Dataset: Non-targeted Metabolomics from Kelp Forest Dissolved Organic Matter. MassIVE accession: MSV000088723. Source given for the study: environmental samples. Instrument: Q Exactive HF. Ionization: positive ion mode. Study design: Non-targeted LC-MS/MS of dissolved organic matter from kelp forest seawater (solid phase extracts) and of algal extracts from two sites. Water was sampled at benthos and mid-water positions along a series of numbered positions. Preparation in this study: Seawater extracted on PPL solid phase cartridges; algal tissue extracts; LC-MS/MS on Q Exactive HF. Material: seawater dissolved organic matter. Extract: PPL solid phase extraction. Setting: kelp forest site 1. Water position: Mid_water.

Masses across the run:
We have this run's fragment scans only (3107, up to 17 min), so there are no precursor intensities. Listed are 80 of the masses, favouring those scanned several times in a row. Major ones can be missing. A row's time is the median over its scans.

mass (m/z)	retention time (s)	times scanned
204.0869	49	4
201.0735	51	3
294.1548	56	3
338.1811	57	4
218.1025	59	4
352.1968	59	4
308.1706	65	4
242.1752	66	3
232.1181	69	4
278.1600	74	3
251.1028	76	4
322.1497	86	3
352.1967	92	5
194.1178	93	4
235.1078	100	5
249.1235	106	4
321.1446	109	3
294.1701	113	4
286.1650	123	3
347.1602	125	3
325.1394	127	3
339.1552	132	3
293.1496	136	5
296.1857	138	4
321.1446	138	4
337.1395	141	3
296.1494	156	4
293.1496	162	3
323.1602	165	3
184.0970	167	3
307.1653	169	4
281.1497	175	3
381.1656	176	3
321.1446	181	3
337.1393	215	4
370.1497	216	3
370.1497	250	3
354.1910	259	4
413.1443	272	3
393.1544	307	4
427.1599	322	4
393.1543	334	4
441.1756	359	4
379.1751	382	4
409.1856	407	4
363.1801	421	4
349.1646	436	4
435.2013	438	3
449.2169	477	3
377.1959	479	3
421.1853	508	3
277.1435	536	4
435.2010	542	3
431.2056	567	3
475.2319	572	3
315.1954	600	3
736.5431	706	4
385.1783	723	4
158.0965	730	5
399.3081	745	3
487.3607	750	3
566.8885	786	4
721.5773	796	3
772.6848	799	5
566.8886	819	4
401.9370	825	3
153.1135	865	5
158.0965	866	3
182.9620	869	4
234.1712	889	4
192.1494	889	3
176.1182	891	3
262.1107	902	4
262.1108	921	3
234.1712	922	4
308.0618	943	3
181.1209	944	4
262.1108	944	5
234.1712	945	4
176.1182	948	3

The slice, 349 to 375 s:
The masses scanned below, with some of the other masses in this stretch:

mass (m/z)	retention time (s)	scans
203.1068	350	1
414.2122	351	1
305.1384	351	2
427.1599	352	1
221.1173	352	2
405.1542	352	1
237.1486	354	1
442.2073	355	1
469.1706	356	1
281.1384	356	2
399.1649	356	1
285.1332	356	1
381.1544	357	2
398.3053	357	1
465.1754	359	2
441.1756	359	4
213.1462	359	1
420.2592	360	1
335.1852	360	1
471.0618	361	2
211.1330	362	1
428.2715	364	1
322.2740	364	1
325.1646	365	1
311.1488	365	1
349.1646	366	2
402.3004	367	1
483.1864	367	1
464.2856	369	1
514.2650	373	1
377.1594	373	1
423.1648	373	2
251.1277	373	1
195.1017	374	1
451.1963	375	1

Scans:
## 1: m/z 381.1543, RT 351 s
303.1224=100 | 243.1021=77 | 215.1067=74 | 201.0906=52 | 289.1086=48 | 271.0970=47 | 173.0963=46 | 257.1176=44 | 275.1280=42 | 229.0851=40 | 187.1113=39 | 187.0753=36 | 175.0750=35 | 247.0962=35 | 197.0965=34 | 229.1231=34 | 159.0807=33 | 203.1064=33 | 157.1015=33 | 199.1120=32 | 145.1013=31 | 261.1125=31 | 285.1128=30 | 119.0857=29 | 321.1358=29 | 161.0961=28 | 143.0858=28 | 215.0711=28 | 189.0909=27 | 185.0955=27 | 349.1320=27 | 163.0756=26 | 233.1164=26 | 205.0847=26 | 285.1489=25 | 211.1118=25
C19H25O8+; most likely C19H24O8 as [M+H]+. No structure assigned.
Fragment ions: 119.0857 C9H11+; 143.0858 C11H11+; 145.1013 C11H13+; 157.1015 C12H13+; 159.0807 C11H11O+; 161.0961 C11H13O+; 163.0756 C10H11O2+; 173.0963 C12H13O+; 175.0750 C11H11O2+; 185.0955 C13H13O+; 187.0753 C12H11O2+; 187.1113 C13H15O+; 189.0909 C12H13O2+; 197.0965 C14H13O+; 199.1120 C14H15O+; 201.0906 C13H13O2+; 203.1064 C13H15O2+; 211.1118 C15H15O+; 215.0711 C13H11O3+; 215.1067 C14H15O2+; 229.1231 C15H17O2+; 243.1021 C15H15O3+; 247.0962 C14H15O4+; 257.1176 C16H17O3+; 261.1125 C15H17O4+; 271.0970 C16H15O4+; 275.1280 C16H19O4+; 285.1128 C17H17O4+; 285.1489 C18H21O3+; 303.1224 C17H19O5+

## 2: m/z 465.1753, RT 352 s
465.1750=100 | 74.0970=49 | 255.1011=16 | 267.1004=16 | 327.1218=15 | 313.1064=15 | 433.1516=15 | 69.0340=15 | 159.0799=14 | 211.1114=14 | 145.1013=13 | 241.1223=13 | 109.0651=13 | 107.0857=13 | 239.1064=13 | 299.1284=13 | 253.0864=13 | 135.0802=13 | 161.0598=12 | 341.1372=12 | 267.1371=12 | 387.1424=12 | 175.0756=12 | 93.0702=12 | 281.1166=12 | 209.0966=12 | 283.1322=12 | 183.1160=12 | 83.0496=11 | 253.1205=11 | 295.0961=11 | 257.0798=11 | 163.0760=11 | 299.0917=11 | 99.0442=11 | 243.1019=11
Best ion formula, uncertain: C23H29O10+.
Fragment ions: 69.0340 C4H5O+; 83.0496 C5H7O+; 93.0702 C7H9+; 99.0442 C5H7O2+; 107.0857 C8H11+; 109.0651 C7H9O+; 135.0802 C9H11O+; 145.1013 C11H13+; 159.0799 C11H11O+; 161.0598 C10H9O2+; 163.0760 C10H11O2+; 175.0756 C11H11O2+; 209.0966 C15H13O+; 211.1114 C15H15O+; 239.1064 C16H15O2+; 241.1223 C16H17O2+; 243.1019 C15H15O3+; 253.0864 C16H13O3+; 255.1011 C16H15O3+; 299.0917 C17H15O5+; 299.1284 C18H19O4+; 465.1750 precursor

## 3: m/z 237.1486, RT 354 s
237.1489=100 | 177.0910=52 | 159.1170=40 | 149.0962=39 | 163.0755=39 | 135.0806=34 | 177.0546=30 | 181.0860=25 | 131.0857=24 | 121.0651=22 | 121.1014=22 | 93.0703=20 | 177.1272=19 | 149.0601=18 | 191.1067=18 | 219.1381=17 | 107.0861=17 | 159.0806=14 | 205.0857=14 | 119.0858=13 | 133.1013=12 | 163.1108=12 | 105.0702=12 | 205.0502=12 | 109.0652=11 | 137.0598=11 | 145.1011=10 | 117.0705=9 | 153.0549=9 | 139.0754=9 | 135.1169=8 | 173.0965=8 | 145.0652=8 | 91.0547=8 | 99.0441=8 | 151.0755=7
Ion formula C14H21O3+; adduct and structure open.
Fragment ions: 91.0547 C7H7+; 93.0703 C7H9+; 99.0441 C5H7O2+; 105.0702 C8H9+; 107.0861 C8H11+; 109.0652 C7H9O+; 117.0705 C9H9+; 119.0858 C9H11+; 121.0651 C8H9O+; 121.1014 C9H13+; 131.0857 C10H11+; 133.1013 C10H13+; 135.0806 C9H11O+; 135.1169 C10H15+; 137.0598 C8H9O2+; 139.0754 C8H11O2+; 145.1011 C11H13+; 149.0601 C9H9O2+; 149.0962 C10H13O+; 151.0755 C9H11O2+; 153.0549 C8H9O3+; 159.0806 C11H11O+; 159.1170 C12H15+; 163.0755 C10H11O2+; 173.0965 C12H13O+; 177.0910 C11H13O2+; 177.1272 C12H17O+; 181.0860 C10H13O3+; 191.1067 C12H15O2+; 219.1381 C14H19O2+; 237.1489 precursor

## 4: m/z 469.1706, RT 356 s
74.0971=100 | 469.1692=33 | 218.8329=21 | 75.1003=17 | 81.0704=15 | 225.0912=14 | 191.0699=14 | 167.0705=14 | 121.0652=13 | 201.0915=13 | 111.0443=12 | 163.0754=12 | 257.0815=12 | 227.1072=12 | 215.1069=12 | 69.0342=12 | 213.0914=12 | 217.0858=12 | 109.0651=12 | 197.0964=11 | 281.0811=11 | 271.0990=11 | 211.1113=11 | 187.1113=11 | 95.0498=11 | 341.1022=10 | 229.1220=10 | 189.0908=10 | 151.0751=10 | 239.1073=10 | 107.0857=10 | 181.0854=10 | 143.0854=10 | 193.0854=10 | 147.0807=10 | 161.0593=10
Fragments with one fitting formula: 167.0705 C9H11O3+, 143.0854 C11H11+, 121.0652 C8H9O+, 111.0443 C6H7O2+, 109.0651 C7H9O+, 107.0857 C8H11+, 95.0498 C6H7O+, 81.0704 C6H9+.

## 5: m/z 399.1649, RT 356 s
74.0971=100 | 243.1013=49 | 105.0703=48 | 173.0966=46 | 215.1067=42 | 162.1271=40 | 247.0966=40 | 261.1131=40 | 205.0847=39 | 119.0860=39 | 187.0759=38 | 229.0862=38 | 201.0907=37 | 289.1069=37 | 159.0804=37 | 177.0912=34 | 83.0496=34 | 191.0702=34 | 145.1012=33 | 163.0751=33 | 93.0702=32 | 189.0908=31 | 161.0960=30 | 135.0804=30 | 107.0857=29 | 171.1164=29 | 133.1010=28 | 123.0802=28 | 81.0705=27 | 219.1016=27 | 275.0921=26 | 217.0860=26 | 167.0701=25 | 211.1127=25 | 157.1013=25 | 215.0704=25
C19H27O9+; most likely C19H26O9 as [M+H]+. No structure assigned. This scan alone may not settle the call.
Fragment ions: 81.0705 C6H9+; 83.0496 C5H7O+; 93.0702 C7H9+; 105.0703 C8H9+; 107.0857 C8H11+; 119.0860 C9H11+; 123.0802 C8H11O+; 133.1010 C10H13+; 135.0804 C9H11O+; 145.1012 C11H13+; 157.1013 C12H13+; 159.0804 C11H11O+; 161.0960 C11H13O+; 163.0751 C10H11O2+; 167.0701 C9H11O3+; 171.1164 C13H15+; 173.0966 C12H13O+; 177.0912 C11H13O2+; 187.0759 C12H11O2+; 189.0908 C12H13O2+; 191.0702 C11H11O3+; 201.0907 C13H13O2+; 211.1127 C15H15O+; 215.0704 C13H11O3+; 215.1067 C14H15O2+; 217.0860 C13H13O3+; 219.1016 C13H15O3+; 247.0966 C14H15O4+; 261.1131 C15H17O4+; 289.1069 C16H17O5+

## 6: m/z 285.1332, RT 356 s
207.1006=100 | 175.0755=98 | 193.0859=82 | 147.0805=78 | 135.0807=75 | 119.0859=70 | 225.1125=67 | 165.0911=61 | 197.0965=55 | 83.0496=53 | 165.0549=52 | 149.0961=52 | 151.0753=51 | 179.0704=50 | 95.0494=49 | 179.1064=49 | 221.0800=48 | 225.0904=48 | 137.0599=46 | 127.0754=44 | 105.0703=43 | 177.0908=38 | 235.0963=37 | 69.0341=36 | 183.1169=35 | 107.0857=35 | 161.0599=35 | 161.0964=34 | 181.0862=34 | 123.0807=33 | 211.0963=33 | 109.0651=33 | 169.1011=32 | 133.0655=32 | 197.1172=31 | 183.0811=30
Best ion formula, uncertain: C14H21O6+.
Chance of each structure for C14H20O6 [M+H]+: Pyrenocine l, CCCC(Cc1oc(=O)cc(OC)c1CO)OC(C)=O 0.13; none of these 0.87
Fragment ions: 69.0341 C4H5O+; 83.0496 C5H7O+; 95.0494 C6H7O+; 105.0703 C8H9+; 107.0857 C8H11+; 109.0651 C7H9O+; 119.0859 C9H11+; 123.0807 C8H11O+; 127.0754 C7H11O2+; 133.0655 C9H9O+; 135.0807 C9H11O+; 137.0599 C8H9O2+; 147.0805 C10H11O+; 149.0961 C10H13O+; 151.0753 C9H11O2+; 161.0964 C11H13O+; 165.0549 C9H9O3+; 165.0911 C10H13O2+; 169.1011 C13H13+; 175.0755 C11H11O2+; 177.0908 C11H13O2+; 179.0704 C10H11O3+; 179.1064 C11H15O2+; 181.0862 C10H13O3+; 183.0811 C13H11O+; 193.0859 C11H13O3+; 197.1172 C11H17O3+; 211.0963 C11H15O4+; 225.1125 C12H17O4+; 235.0963 C13H15O4+

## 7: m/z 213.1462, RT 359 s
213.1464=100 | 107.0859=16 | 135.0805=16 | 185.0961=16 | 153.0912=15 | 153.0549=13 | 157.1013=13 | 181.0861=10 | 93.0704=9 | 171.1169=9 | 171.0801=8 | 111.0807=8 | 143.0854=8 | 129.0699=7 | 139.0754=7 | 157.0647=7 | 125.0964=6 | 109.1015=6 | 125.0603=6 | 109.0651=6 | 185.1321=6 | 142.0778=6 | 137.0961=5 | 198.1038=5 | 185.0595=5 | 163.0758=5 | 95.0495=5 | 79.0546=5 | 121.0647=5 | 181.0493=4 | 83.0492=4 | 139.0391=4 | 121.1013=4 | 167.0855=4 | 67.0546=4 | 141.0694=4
Fragments with one fitting formula: 153.0912 C9H13O2+, 137.0961 C9H13O+.

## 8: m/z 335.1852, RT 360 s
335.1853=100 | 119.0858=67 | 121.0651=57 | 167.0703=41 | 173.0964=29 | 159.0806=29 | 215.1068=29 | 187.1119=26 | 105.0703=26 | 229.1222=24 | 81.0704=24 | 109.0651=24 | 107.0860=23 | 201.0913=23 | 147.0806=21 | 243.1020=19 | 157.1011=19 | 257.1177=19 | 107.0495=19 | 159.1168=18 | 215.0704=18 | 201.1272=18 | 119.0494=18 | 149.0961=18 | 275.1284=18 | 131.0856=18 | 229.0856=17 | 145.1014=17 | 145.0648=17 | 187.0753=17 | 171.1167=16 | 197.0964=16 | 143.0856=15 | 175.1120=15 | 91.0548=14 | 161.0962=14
Ion formula C19H27O5+; adduct and structure open.
Fragment ions: 81.0704 C6H9+; 91.0548 C7H7+; 105.0703 C8H9+; 107.0495 C7H7O+; 107.0860 C8H11+; 109.0651 C7H9O+; 119.0494 C8H7O+; 119.0858 C9H11+; 121.0651 C8H9O+; 131.0856 C10H11+; 143.0856 C11H11+; 145.0648 C10H9O+; 145.1014 C11H13+; 147.0806 C10H11O+; 149.0961 C10H13O+; 157.1011 C12H13+; 159.0806 C11H11O+; 159.1168 C12H15+; 161.0962 C11H13O+; 167.0703 C9H11O3+; 171.1167 C13H15+; 173.0964 C12H13O+; 175.1120 C12H15O+; 187.0753 C12H11O2+; 187.1119 C13H15O+; 201.0913 C13H13O2+; 201.1272 C14H17O+; 215.1068 C14H15O2+; 229.1222 C15H17O2+; 257.1177 C16H17O3+; 275.1284 C16H19O4+; 335.1853 precursor

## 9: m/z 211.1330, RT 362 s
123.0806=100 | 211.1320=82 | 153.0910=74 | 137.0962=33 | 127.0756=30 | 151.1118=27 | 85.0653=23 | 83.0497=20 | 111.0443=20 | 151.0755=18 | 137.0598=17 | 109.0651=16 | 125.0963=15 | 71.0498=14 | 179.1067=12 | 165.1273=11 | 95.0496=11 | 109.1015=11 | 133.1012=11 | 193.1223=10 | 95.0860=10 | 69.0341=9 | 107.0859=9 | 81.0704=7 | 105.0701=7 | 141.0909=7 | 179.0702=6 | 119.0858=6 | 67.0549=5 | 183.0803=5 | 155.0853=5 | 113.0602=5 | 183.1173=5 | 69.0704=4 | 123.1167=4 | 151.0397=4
Ion formula C12H19O3+; adduct and structure open.
Fragment ions: 67.0549 C5H7+; 69.0341 C4H5O+; 69.0704 C5H9+; 71.0498 C4H7O+; 81.0704 C6H9+; 83.0497 C5H7O+; 85.0653 C5H9O+; 95.0496 C6H7O+; 95.0860 C7H11+; 105.0701 C8H9+; 107.0859 C8H11+; 109.0651 C7H9O+; 109.1015 C8H13+; 111.0443 C6H7O2+; 113.0602 C6H9O2+; 119.0858 C9H11+; 123.0806 C8H11O+; 123.1167 C9H15+; 125.0963 C8H13O+; 127.0756 C7H11O2+; 133.1012 C10H13+; 137.0598 C8H9O2+; 137.0962 C9H13O+; 141.0909 C8H13O2+; 151.0755 C9H11O2+; 151.1118 C10H15O+; 153.0910 C9H13O2+; 165.1273 C11H17O+; 179.1067 C11H15O2+; 193.1223 C12H17O2+; 211.1320 precursor

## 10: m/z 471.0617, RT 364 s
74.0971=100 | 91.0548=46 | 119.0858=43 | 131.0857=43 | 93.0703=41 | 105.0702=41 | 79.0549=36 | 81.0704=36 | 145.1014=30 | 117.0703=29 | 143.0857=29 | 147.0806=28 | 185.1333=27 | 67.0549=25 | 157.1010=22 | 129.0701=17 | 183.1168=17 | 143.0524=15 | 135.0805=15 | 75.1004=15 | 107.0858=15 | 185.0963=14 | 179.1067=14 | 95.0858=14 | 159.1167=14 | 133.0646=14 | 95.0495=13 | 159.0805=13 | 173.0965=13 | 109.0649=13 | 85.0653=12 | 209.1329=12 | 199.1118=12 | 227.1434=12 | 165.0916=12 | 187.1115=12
Fragments with one fitting formula: 165.0916 C10H13O2+, 159.1167 C12H15+, 157.1010 C12H13+, 145.1014 C11H13+, 143.0857 C11H11+, 135.0805 C9H11O+, 133.0646 C9H9O+, 131.0857 C10H11+, 129.0701 C10H9+, 119.0858 C9H11+, 117.0703 C9H9+, 109.0649 C7H9O+, 107.0858 C8H11+, 105.0702 C8H9+, 95.0858 C7H11+, 95.0495 C6H7O+, 93.0703 C7H9+, 91.0548 C7H7+, 85.0653 C5H9O+, 81.0704 C6H9+, 79.0549 C6H7+, 74.0971 C4H12N+.

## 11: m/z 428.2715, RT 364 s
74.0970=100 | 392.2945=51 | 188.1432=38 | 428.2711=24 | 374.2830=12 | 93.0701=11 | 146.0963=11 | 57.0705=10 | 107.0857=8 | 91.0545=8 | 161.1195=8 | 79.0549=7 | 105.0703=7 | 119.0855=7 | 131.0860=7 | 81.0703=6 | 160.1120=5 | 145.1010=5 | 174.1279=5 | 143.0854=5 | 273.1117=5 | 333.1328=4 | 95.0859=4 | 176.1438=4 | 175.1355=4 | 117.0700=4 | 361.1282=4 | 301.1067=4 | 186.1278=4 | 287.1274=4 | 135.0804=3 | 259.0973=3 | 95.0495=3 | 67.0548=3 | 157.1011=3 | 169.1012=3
Tentative formulas, best first: C27H39ClNO+ 0.47. Losses from the precursor: HCl to 392.2945. Fragments with one fitting formula: 160.1120 C11H14N+, 146.0963 C10H12N+, 145.1010 C11H13+, 131.0860 C10H11+, 119.0855 C9H11+, 107.0857 C8H11+, 105.0703 C8H9+, 93.0701 C7H9+, 91.0545 C7H7+, 81.0703 C6H9+, 74.0970 C4H12N+.

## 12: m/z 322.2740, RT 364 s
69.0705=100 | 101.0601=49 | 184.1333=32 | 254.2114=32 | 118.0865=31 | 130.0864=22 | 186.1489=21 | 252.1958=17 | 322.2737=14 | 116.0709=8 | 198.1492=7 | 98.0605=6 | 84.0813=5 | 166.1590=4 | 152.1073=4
C20H36NO2+; most likely C20H35NO2 as [M+H]+. No structure assigned.
Fragment ions: 69.0705 C5H9+; 84.0813 C5H10N+; 98.0605 C5H8NO+; 101.0601 C5H9O2+; 116.0709 C5H10NO2+; 118.0865 C5H12NO2+; 130.0864 C6H12NO2+; 166.1590 C11H20N+; 184.1333 C10H18NO2+; 186.1489 C10H20NO2+; 198.1492 C11H20NO2+; 252.1958 C15H26NO2+; 254.2114 C15H28NO2+; 322.2737 precursor

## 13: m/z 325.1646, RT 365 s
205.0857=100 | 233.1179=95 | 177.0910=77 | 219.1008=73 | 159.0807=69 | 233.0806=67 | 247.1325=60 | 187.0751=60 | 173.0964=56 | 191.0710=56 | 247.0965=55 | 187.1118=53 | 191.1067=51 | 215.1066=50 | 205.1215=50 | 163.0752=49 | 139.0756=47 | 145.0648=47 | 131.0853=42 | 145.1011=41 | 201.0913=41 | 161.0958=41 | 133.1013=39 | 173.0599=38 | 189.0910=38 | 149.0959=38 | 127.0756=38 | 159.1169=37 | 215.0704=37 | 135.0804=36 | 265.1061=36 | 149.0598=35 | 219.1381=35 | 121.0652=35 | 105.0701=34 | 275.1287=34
C17H25O6+; most likely C17H24O6 as [M+H]+. No structure assigned.
Fragment ions: 105.0701 C8H9+; 121.0652 C8H9O+; 127.0756 C7H11O2+; 131.0853 C10H11+; 133.1013 C10H13+; 135.0804 C9H11O+; 139.0756 C8H11O2+; 145.0648 C10H9O+; 145.1011 C11H13+; 149.0598 C9H9O2+; 149.0959 C10H13O+; 159.0807 C11H11O+; 159.1169 C12H15+; 161.0958 C11H13O+; 163.0752 C10H11O2+; 173.0599 C11H9O2+; 173.0964 C12H13O+; 177.0910 C11H13O2+; 187.1118 C13H15O+; 189.0910 C12H13O2+; 191.0710 C11H11O3+; 191.1067 C12H15O2+; 205.0857 C12H13O3+; 215.1066 C14H15O2+; 219.1381 C14H19O2+; 233.1179 C14H17O3+; 247.0965 C14H15O4+; 247.1325 C15H19O3+; 275.1287 C16H19O4+

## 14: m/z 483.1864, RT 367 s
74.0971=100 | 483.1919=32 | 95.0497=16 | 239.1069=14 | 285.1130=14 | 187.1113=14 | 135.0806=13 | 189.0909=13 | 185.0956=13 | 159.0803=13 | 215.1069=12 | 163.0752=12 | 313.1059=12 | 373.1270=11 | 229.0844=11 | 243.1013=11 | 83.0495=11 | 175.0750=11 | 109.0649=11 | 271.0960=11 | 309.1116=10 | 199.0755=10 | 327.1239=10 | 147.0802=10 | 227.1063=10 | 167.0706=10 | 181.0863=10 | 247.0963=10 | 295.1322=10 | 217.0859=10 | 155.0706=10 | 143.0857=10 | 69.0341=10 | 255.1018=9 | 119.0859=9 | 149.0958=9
Losses from the precursor: C12H20O10 to 159.0803. Fragments with one fitting formula: 167.0706 C9H11O3+, 159.0803 C11H11O+, 155.0706 C8H11O3+, 147.0802 C10H11O+, 143.0857 C11H11+, 135.0806 C9H11O+, 119.0859 C9H11+, 109.0649 C7H9O+, 95.0497 C6H7O+, 83.0495 C5H7O+, 74.0971 C4H12N+.

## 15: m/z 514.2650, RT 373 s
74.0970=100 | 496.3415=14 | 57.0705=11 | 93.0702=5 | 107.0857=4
Tentative formulas, best first: C25H40NO10+ 0.62. If C25H40NO10+: assigned ions: 107.0857 C8H11+, 93.0702 C7H9+, 57.0705 C4H9+.

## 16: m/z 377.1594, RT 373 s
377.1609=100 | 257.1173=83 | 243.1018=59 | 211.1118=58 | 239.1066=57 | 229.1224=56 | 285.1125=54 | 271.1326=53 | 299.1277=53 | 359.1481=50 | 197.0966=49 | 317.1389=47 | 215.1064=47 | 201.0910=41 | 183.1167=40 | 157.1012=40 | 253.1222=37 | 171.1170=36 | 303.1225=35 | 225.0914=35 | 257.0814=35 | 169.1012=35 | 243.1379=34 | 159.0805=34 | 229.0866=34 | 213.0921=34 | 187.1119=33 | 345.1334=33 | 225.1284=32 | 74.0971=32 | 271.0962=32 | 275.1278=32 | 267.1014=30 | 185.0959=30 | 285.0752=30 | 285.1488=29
C20H25O7+; most likely C20H24O7 as [M+H]+. No structure assigned.
Fragment ions: 157.1012 C12H13+; 159.0805 C11H11O+; 169.1012 C13H13+; 171.1170 C13H15+; 183.1167 C14H15+; 185.0959 C13H13O+; 187.1119 C13H15O+; 197.0966 C14H13O+; 201.0910 C13H13O2+; 211.1118 C15H15O+; 213.0921 C14H13O2+; 215.1064 C14H15O2+; 225.0914 C15H13O2+; 225.1284 C16H17O+; 229.0866 C14H13O3+; 229.1224 C15H17O2+; 239.1066 C16H15O2+; 243.1018 C15H15O3+; 243.1379 C16H19O2+; 253.1222 C17H17O2+; 257.0814 C15H13O4+; 257.1173 C16H17O3+; 267.1014 C17H15O3+; 271.0962 C16H15O4+; 271.1326 C17H19O3+; 275.1278 C16H19O4+; 285.1125 C17H17O4+; 285.1488 C18H21O3+; 299.1277 C18H19O4+; 303.1225 C17H19O5+; 317.1389 C18H21O5+; 345.1334 C19H21O6+; 377.1609 precursor

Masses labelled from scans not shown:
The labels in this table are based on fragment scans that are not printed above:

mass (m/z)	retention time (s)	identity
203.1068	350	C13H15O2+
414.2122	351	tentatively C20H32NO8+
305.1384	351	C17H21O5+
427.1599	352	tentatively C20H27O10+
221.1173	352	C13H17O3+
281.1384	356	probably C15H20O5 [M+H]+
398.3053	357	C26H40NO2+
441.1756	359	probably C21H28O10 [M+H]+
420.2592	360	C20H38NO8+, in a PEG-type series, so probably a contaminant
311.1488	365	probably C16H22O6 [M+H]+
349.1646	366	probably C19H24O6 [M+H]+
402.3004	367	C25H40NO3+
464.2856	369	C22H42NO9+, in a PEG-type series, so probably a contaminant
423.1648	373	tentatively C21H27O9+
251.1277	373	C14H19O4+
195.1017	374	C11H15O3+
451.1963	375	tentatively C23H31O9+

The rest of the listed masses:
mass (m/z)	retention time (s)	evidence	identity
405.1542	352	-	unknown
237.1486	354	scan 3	C14H21O3+
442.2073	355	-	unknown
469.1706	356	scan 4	unknown
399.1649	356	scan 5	probably C19H26O9 [M+H]+
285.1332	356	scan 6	tentatively C14H21O6+
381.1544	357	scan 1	probably C19H24O8 [M+H]+
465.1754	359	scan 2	tentatively C23H29O10+
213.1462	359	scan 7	unknown
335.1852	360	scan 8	C19H27O5+
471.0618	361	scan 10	unknown
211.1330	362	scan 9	C12H19O3+
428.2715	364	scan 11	unknown
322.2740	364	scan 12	probably C20H35NO2 [M+H]+
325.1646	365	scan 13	probably C17H24O6 [M+H]+
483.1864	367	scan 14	unknown
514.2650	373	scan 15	unknown
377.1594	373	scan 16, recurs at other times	probably C20H24O7 [M+H]+ (perhaps background, or a peak's tail)